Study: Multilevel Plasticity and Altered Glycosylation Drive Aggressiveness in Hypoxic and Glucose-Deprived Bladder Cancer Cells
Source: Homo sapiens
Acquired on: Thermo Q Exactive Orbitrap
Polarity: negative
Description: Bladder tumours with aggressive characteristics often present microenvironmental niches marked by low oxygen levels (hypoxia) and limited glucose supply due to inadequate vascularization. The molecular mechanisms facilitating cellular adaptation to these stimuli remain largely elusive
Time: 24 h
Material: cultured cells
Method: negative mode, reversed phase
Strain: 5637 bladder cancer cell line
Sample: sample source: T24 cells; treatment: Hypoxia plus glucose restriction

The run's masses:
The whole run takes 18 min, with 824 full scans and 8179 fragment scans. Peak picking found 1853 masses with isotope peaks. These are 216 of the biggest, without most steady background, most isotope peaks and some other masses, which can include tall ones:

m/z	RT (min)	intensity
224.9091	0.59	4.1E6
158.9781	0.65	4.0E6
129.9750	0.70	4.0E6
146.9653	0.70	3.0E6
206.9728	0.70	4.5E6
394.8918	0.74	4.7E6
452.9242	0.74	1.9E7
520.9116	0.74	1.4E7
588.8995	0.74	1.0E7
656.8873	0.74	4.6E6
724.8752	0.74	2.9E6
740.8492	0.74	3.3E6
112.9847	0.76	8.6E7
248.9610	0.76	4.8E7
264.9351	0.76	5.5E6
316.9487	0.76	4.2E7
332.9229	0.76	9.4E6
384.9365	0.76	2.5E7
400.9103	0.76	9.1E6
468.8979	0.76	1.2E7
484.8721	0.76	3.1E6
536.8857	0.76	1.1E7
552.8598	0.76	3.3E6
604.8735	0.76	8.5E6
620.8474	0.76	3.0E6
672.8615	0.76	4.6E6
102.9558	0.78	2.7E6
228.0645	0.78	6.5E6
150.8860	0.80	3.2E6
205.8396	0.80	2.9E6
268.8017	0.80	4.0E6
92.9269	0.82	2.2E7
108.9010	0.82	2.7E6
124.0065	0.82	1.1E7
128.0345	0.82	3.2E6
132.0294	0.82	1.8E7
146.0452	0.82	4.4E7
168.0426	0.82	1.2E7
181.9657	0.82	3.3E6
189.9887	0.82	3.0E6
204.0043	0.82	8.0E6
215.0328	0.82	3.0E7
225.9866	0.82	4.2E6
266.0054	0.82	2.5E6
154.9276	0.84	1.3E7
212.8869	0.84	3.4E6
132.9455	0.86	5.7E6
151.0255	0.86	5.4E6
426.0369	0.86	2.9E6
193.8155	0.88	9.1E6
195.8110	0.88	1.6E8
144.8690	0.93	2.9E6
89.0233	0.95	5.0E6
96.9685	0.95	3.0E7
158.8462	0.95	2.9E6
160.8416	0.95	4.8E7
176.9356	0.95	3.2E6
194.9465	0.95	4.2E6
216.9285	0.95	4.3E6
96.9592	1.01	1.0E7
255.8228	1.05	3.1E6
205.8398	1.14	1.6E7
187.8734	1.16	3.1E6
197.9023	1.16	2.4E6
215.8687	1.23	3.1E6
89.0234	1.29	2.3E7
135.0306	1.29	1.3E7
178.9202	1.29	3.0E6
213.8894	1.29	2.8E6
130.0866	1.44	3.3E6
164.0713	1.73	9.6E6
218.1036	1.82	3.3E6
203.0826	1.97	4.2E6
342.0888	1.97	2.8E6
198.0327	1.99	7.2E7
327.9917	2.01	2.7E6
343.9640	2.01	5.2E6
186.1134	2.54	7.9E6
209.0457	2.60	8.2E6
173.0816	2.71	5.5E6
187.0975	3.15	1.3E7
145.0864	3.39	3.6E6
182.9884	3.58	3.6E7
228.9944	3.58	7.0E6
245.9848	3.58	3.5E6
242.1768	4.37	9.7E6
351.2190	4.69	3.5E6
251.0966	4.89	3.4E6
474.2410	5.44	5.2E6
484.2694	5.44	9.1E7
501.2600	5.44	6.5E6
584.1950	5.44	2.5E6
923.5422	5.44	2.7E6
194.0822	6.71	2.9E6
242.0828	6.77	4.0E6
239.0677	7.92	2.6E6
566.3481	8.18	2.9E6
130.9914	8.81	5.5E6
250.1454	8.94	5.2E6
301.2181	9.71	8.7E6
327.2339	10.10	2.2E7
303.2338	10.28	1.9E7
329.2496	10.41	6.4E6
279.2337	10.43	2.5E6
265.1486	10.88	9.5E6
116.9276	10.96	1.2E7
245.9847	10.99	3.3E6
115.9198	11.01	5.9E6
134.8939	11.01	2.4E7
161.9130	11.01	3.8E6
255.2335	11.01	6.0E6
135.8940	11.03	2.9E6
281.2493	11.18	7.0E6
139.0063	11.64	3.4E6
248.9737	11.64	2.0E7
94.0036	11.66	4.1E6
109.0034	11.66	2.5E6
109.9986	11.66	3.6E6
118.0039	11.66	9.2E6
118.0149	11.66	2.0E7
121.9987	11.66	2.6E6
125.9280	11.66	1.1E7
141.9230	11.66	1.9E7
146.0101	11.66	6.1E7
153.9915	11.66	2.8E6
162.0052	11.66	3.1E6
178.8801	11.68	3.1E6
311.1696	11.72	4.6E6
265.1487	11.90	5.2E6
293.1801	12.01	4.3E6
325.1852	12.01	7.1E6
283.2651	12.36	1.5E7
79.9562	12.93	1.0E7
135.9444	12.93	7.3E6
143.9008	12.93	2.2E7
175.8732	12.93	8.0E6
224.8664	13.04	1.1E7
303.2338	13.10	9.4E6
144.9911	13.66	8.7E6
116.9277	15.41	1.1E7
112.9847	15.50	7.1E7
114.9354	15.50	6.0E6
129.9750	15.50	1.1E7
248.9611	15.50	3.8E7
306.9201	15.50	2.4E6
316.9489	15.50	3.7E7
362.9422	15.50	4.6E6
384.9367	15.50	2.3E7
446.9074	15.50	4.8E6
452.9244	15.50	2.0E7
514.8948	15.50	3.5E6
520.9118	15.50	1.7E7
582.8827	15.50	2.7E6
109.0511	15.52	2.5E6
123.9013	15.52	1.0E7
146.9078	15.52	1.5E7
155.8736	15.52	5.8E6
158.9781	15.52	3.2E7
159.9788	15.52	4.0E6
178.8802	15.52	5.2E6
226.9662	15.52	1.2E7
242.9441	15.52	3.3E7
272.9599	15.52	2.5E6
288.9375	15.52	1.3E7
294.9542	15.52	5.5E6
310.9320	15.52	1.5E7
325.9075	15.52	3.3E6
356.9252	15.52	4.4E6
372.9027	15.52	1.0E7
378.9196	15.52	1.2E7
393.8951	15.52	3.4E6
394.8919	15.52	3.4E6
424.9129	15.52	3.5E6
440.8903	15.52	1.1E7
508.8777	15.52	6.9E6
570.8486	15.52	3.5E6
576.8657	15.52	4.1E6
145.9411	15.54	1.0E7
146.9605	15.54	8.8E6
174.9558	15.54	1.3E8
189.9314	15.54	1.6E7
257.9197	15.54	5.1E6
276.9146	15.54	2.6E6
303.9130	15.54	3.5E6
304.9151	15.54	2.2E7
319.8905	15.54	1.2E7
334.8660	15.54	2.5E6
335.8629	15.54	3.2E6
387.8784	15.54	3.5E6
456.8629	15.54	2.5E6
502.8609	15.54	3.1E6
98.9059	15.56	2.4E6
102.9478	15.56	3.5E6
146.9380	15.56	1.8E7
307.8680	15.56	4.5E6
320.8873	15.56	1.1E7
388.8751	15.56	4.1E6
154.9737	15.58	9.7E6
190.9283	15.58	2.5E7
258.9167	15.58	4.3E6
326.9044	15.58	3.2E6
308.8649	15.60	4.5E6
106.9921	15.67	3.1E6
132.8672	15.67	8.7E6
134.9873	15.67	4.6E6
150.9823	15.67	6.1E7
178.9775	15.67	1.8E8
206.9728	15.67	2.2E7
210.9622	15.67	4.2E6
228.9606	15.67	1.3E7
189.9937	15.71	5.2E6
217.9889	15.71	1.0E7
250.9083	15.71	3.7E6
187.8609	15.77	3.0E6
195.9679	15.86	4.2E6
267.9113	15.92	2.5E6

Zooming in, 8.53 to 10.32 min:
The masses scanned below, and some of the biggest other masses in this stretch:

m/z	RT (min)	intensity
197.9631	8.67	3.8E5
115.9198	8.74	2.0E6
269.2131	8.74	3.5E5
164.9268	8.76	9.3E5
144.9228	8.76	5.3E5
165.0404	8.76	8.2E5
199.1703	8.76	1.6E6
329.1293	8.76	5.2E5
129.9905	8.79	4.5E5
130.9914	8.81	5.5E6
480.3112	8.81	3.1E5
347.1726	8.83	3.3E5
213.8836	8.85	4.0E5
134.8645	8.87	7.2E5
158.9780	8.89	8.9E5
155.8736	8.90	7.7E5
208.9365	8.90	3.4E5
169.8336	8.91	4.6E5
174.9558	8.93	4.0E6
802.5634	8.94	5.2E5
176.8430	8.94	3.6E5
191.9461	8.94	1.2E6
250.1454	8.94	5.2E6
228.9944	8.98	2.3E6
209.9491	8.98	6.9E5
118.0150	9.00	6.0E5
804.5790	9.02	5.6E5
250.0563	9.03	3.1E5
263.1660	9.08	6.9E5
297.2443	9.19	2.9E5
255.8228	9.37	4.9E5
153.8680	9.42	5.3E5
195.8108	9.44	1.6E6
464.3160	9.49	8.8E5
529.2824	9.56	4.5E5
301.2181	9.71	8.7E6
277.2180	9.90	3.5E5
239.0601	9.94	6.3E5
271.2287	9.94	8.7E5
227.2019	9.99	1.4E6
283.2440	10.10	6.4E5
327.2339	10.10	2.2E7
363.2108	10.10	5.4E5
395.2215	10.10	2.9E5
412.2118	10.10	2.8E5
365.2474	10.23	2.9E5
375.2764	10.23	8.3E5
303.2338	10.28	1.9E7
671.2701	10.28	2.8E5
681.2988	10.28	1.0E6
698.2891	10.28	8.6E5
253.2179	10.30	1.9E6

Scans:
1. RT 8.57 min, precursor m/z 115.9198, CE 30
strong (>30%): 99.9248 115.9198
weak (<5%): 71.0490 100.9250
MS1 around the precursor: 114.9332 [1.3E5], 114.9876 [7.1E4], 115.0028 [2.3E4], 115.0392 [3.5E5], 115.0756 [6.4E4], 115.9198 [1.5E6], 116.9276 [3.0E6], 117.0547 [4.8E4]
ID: Reads as inorganic or metal-containing ion. Confidence 0.80.

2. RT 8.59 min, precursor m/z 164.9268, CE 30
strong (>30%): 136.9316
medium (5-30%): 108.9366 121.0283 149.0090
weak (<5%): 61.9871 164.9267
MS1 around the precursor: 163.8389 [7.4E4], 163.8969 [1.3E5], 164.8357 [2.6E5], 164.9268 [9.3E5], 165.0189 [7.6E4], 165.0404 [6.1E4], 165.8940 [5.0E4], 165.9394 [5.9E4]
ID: Reads as inorganic or metal-containing ion. Confidence 0.80.

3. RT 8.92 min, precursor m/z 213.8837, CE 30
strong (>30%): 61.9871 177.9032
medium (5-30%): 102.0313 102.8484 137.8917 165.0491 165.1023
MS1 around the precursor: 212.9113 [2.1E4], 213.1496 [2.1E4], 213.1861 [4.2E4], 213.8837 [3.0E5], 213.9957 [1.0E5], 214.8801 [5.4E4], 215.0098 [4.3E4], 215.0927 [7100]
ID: Reads as inorganic or metal-containing ion. A better scan would help confirm this. Confidence 0.78.

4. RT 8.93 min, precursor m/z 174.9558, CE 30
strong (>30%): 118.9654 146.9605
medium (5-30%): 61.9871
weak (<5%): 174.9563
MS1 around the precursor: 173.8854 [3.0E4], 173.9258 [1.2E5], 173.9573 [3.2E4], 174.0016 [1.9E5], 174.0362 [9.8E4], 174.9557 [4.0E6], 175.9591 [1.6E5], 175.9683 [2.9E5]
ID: Reads as inorganic or metal-containing ion. Confidence 0.80.

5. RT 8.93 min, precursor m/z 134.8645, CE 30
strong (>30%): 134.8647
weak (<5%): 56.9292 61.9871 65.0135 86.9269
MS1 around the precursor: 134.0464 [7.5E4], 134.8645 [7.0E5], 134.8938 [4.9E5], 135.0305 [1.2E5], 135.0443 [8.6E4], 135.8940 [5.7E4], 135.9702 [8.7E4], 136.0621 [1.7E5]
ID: Reads as inorganic or metal-containing ion. Confidence 0.65. The spectrum may be mixed.

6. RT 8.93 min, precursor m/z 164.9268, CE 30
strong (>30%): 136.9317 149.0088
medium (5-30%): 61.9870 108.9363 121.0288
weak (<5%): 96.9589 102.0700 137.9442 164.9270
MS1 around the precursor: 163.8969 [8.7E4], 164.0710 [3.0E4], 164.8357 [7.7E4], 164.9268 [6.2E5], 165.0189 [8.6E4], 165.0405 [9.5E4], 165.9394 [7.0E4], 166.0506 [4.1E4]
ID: Reads as inorganic or metal-containing ion. Confidence 0.80.

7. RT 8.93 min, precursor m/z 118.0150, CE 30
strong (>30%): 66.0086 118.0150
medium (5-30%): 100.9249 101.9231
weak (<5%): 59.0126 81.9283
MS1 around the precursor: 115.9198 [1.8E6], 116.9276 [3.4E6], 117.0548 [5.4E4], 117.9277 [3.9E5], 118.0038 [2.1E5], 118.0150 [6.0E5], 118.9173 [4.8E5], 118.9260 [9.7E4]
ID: The ion is C3H4NO4-. A better scan would help confirm this. The spectrum may be mixed.

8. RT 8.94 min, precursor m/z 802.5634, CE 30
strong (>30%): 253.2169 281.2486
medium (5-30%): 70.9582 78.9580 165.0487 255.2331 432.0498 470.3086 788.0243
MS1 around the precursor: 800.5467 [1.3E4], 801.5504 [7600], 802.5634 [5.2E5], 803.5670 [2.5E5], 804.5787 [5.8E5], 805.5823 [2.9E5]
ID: The ion is C43H81NO10P-. A better scan would help confirm this.

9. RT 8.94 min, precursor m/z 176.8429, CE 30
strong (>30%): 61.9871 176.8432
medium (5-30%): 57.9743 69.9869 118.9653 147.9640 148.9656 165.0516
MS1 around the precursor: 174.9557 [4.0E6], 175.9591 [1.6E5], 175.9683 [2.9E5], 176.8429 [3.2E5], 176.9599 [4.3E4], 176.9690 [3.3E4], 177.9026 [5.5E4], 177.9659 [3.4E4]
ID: Reads as inorganic or metal-containing ion. Confidence 0.80.

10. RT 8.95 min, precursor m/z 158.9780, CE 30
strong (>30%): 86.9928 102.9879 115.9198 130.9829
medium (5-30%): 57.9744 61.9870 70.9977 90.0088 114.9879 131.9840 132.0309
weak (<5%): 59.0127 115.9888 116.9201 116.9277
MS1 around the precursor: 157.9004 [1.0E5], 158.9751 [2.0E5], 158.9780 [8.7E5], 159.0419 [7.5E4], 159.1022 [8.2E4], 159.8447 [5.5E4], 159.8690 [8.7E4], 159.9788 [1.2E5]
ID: Precursor loses CO to 130.9829, CO2 to 114.9879.

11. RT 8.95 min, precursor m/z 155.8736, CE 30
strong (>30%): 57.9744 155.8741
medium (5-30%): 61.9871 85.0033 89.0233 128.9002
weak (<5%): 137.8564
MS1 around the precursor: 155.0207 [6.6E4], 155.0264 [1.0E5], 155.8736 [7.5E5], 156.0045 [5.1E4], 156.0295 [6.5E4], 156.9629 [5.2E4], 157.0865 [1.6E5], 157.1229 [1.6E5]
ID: Reads as inorganic or metal-containing ion. Confidence 0.80.

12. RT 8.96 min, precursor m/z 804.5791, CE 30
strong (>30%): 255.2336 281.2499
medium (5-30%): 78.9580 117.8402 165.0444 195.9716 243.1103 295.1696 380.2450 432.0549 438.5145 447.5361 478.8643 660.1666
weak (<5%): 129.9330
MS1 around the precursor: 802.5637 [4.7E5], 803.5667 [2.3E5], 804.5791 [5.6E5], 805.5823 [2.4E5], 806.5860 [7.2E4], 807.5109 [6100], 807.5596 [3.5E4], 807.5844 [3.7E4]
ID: Likely the lipid PC 34:1 (C42H82NO8P, [M+HCOO]-). A better scan would help confirm this. Confidence 0.79.
Annotated peaks:
  380.2450: C21H34NO5-
  295.1696: C13H28O5P-
  281.2499: C18H33O2-
  255.2336: C16H31O2-
  165.0444: C8H7NO3-•

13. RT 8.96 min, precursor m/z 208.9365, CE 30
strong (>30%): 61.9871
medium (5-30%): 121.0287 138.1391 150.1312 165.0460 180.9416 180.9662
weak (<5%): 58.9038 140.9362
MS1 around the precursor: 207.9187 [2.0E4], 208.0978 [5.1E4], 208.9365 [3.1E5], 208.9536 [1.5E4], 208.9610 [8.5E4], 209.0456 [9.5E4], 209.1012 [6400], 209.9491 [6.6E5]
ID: Reads as inorganic or metal-containing ion. Confidence 0.80.

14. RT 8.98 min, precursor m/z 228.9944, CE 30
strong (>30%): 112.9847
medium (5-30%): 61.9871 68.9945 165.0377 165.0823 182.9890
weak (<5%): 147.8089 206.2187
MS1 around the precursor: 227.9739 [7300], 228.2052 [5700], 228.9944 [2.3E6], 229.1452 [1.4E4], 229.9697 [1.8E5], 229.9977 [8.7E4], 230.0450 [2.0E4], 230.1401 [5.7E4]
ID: The ion is C4H3F6O4-. This ion alone may not settle the call.

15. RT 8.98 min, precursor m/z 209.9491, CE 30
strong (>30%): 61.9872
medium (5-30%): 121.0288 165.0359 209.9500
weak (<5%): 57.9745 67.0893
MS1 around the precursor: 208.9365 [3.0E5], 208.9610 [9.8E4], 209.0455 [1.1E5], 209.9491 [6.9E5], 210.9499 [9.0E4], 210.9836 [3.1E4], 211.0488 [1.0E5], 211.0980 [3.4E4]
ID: Reads as inorganic or metal-containing ion. A better scan would help confirm this. Confidence 0.78.

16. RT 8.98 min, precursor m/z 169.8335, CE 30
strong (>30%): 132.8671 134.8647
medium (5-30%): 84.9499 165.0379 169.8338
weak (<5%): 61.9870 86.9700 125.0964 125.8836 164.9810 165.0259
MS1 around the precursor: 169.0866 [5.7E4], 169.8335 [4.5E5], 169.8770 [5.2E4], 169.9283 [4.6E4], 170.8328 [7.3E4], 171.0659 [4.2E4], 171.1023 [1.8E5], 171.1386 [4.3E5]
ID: Reads as inorganic or metal-containing ion. Confidence 0.80.

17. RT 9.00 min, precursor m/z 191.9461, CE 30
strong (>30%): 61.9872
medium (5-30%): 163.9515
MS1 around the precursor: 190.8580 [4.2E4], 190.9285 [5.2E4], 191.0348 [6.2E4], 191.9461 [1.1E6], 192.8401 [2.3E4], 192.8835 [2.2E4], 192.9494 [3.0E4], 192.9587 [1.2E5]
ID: Reads as inorganic or metal-containing ion. Confidence 0.80.

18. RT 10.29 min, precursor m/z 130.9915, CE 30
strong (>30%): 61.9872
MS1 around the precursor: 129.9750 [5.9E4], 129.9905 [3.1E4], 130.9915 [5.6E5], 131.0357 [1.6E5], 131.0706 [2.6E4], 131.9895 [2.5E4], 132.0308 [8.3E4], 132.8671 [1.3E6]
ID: Reads as inorganic or metal-containing ion. A better scan would help confirm this. Confidence 0.76.

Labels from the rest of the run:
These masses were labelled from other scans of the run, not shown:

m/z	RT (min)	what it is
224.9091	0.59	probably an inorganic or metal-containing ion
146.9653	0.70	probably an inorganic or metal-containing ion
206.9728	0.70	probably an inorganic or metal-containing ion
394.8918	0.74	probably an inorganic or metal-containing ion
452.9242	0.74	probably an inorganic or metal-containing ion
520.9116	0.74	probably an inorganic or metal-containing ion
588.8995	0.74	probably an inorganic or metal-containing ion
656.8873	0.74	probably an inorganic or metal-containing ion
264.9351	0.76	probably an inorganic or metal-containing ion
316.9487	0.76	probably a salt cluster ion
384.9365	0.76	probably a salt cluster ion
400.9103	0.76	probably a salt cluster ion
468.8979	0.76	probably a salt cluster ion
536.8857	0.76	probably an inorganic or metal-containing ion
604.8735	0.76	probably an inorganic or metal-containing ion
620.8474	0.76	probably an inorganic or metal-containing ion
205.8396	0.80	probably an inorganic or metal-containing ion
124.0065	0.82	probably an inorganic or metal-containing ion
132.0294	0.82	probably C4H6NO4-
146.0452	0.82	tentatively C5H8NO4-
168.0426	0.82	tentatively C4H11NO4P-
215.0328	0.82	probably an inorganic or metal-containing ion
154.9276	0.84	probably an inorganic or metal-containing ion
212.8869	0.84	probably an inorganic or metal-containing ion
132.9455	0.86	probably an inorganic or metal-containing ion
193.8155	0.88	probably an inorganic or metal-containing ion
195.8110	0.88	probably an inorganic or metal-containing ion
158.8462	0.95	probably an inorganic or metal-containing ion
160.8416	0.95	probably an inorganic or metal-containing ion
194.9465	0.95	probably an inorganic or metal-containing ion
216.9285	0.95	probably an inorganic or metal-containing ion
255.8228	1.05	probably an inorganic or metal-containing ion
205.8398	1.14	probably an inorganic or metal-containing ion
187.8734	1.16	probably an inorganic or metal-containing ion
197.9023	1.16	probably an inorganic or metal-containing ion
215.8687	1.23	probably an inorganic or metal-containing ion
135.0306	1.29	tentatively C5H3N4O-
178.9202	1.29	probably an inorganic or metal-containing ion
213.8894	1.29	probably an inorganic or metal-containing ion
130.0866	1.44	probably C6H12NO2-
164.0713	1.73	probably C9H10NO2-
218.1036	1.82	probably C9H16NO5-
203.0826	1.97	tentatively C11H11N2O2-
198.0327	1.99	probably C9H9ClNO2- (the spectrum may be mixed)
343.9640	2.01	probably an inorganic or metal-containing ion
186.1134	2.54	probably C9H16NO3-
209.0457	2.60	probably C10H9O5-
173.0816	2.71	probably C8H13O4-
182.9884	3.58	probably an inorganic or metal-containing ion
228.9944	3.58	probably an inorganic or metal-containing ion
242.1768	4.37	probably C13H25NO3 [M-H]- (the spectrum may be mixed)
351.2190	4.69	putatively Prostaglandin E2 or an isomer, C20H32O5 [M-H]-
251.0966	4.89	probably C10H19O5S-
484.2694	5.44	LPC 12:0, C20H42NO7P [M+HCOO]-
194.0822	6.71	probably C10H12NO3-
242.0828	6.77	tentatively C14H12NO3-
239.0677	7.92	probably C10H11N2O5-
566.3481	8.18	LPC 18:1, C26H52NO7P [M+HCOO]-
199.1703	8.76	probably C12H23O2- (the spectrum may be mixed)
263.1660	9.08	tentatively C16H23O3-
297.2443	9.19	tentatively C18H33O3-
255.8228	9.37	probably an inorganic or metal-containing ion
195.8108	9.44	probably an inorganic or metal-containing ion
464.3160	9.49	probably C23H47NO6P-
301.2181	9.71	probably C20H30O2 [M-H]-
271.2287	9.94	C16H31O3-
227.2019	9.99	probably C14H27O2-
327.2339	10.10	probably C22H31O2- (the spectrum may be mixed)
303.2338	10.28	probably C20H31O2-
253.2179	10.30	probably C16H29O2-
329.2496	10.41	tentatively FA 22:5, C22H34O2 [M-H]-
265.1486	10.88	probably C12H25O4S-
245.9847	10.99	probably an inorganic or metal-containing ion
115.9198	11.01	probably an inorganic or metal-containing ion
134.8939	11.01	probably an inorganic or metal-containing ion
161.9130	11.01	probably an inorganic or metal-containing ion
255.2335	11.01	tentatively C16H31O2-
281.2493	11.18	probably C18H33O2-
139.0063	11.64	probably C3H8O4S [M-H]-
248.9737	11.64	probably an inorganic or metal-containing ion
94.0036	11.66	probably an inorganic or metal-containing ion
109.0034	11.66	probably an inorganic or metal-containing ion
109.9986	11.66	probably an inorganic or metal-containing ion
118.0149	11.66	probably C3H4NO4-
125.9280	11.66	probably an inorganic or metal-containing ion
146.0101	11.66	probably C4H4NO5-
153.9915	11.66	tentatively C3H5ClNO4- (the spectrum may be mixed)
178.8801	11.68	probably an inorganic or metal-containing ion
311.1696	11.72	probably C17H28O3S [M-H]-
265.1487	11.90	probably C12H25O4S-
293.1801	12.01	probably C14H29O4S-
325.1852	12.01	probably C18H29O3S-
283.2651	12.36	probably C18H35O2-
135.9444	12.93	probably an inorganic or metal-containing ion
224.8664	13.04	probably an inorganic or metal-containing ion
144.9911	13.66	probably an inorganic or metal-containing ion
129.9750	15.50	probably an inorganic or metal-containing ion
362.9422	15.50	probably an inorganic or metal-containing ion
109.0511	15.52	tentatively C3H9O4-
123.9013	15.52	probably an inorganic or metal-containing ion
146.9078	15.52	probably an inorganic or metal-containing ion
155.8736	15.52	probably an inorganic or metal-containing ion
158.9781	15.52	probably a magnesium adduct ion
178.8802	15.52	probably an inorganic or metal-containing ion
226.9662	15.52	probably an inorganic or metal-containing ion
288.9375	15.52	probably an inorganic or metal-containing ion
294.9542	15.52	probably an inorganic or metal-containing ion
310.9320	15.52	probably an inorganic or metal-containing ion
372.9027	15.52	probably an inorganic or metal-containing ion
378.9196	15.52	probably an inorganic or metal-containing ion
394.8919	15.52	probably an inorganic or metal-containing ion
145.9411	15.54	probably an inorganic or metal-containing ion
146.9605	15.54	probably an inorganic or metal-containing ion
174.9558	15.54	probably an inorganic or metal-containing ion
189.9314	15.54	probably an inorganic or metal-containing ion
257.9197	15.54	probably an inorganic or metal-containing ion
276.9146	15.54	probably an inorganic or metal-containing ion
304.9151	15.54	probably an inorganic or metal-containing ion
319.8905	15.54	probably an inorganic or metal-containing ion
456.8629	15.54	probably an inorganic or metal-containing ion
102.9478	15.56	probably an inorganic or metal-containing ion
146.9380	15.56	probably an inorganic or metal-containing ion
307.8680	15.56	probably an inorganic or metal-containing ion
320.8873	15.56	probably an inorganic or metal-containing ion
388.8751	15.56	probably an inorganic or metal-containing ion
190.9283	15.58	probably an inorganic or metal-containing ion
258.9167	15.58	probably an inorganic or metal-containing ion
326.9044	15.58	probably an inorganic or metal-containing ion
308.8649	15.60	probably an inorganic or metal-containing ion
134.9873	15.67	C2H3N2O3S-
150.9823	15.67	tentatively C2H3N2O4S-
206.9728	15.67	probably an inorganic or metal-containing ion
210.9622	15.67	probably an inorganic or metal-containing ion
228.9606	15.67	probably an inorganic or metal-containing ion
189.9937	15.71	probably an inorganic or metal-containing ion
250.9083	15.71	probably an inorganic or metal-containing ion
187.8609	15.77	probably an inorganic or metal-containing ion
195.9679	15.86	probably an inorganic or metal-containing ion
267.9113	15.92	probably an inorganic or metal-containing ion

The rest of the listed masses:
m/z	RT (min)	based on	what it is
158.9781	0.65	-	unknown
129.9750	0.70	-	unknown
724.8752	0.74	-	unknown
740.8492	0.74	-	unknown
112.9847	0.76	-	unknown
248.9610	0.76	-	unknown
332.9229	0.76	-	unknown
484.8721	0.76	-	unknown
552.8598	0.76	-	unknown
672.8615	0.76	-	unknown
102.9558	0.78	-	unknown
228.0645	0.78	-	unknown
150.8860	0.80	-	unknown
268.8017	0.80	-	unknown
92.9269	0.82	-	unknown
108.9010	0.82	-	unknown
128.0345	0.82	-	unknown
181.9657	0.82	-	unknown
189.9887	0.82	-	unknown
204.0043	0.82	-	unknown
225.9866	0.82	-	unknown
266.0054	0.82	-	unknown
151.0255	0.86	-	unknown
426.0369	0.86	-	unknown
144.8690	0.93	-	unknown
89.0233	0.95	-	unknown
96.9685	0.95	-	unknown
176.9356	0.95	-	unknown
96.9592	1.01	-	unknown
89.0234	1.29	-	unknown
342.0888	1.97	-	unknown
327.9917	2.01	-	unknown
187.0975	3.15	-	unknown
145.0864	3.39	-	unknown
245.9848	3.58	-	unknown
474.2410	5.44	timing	probably [M+Cl]- of the molecule that gives 484.2694 (LPC 12:0)
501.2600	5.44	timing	probably [M+NO3]- of the molecule that gives 484.2694 (LPC 12:0)
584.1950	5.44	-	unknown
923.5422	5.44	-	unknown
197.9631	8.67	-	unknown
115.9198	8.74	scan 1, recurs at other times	probably an inorganic or metal-containing ion (perhaps background, or a peak's tail)
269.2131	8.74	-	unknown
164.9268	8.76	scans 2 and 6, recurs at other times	probably an inorganic or metal-containing ion (perhaps background, or a peak's tail)
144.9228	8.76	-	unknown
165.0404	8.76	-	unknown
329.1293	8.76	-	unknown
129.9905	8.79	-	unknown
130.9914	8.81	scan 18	probably an inorganic or metal-containing ion
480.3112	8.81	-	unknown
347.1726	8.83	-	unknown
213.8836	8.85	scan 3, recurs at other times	probably an inorganic or metal-containing ion (perhaps background, or a peak's tail)
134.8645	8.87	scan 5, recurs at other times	probably an inorganic or metal-containing ion (perhaps background, or a peak's tail)
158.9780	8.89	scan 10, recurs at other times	unknown (perhaps background, or a peak's tail)
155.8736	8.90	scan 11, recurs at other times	probably an inorganic or metal-containing ion (perhaps background, or a peak's tail)
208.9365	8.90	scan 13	probably an inorganic or metal-containing ion
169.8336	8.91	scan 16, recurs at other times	probably an inorganic or metal-containing ion (perhaps background, or a peak's tail)
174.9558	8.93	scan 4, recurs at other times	probably an inorganic or metal-containing ion (perhaps background, or a peak's tail)
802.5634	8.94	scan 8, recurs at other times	probably C43H81NO10P- (perhaps background, or a peak's tail)
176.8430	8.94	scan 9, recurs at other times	probably an inorganic or metal-containing ion (perhaps background, or a peak's tail)
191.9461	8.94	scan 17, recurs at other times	probably an inorganic or metal-containing ion (perhaps background, or a peak's tail)
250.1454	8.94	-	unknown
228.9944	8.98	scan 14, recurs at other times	probably C4H3F6O4- (perhaps background, or a peak's tail)
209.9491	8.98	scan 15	probably an inorganic or metal-containing ion
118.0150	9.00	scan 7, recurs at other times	probably C3H4NO4- (the spectrum may be mixed) (perhaps background, or a peak's tail)
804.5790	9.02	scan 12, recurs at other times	likely PC 34:1, C42H82NO8P [M+HCOO]- (perhaps background, or a peak's tail)
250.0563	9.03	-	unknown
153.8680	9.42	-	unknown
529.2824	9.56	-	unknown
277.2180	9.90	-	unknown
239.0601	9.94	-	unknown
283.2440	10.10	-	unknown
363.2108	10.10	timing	probably [M+Cl]- of the molecule that gives 327.2339 (C22H32O2)
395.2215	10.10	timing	probably [M-H+HCOONa]- of the molecule that gives 327.2339 (C22H32O2)
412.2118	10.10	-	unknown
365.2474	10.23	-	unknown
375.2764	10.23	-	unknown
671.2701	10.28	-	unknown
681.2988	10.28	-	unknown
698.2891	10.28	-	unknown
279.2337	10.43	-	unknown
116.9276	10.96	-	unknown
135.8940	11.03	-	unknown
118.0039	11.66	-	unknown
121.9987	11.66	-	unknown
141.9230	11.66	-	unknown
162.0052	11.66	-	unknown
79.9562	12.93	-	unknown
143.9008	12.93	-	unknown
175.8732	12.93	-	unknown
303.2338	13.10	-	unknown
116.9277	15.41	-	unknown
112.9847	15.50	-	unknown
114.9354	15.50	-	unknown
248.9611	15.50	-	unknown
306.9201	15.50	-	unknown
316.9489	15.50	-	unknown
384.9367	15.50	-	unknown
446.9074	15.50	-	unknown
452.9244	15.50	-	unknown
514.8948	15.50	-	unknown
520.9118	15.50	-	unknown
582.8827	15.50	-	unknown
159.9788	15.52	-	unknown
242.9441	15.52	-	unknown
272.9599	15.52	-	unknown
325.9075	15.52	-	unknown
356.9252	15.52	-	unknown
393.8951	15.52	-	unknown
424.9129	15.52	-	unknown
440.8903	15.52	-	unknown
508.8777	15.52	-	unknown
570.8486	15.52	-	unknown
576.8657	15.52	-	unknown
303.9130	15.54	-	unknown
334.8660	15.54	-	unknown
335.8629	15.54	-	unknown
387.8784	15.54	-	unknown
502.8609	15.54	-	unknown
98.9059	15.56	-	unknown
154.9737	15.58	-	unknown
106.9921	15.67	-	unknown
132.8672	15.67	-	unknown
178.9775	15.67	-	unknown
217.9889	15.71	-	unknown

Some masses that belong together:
- At 5.44 min, 3 masses probably come from one molecule, LPC 12:0 (C20H42NO7P): 484.2694 [M+HCOO]-, 474.2410 [M+Cl]- and 501.2600 [M+NO3]-.
- At 10.10 min, 3 masses probably come from one molecule, C22H32O2: 327.2339 [M-H]-, 363.2108 [M+Cl]- and 395.2215 [M-H+HCOONa]-.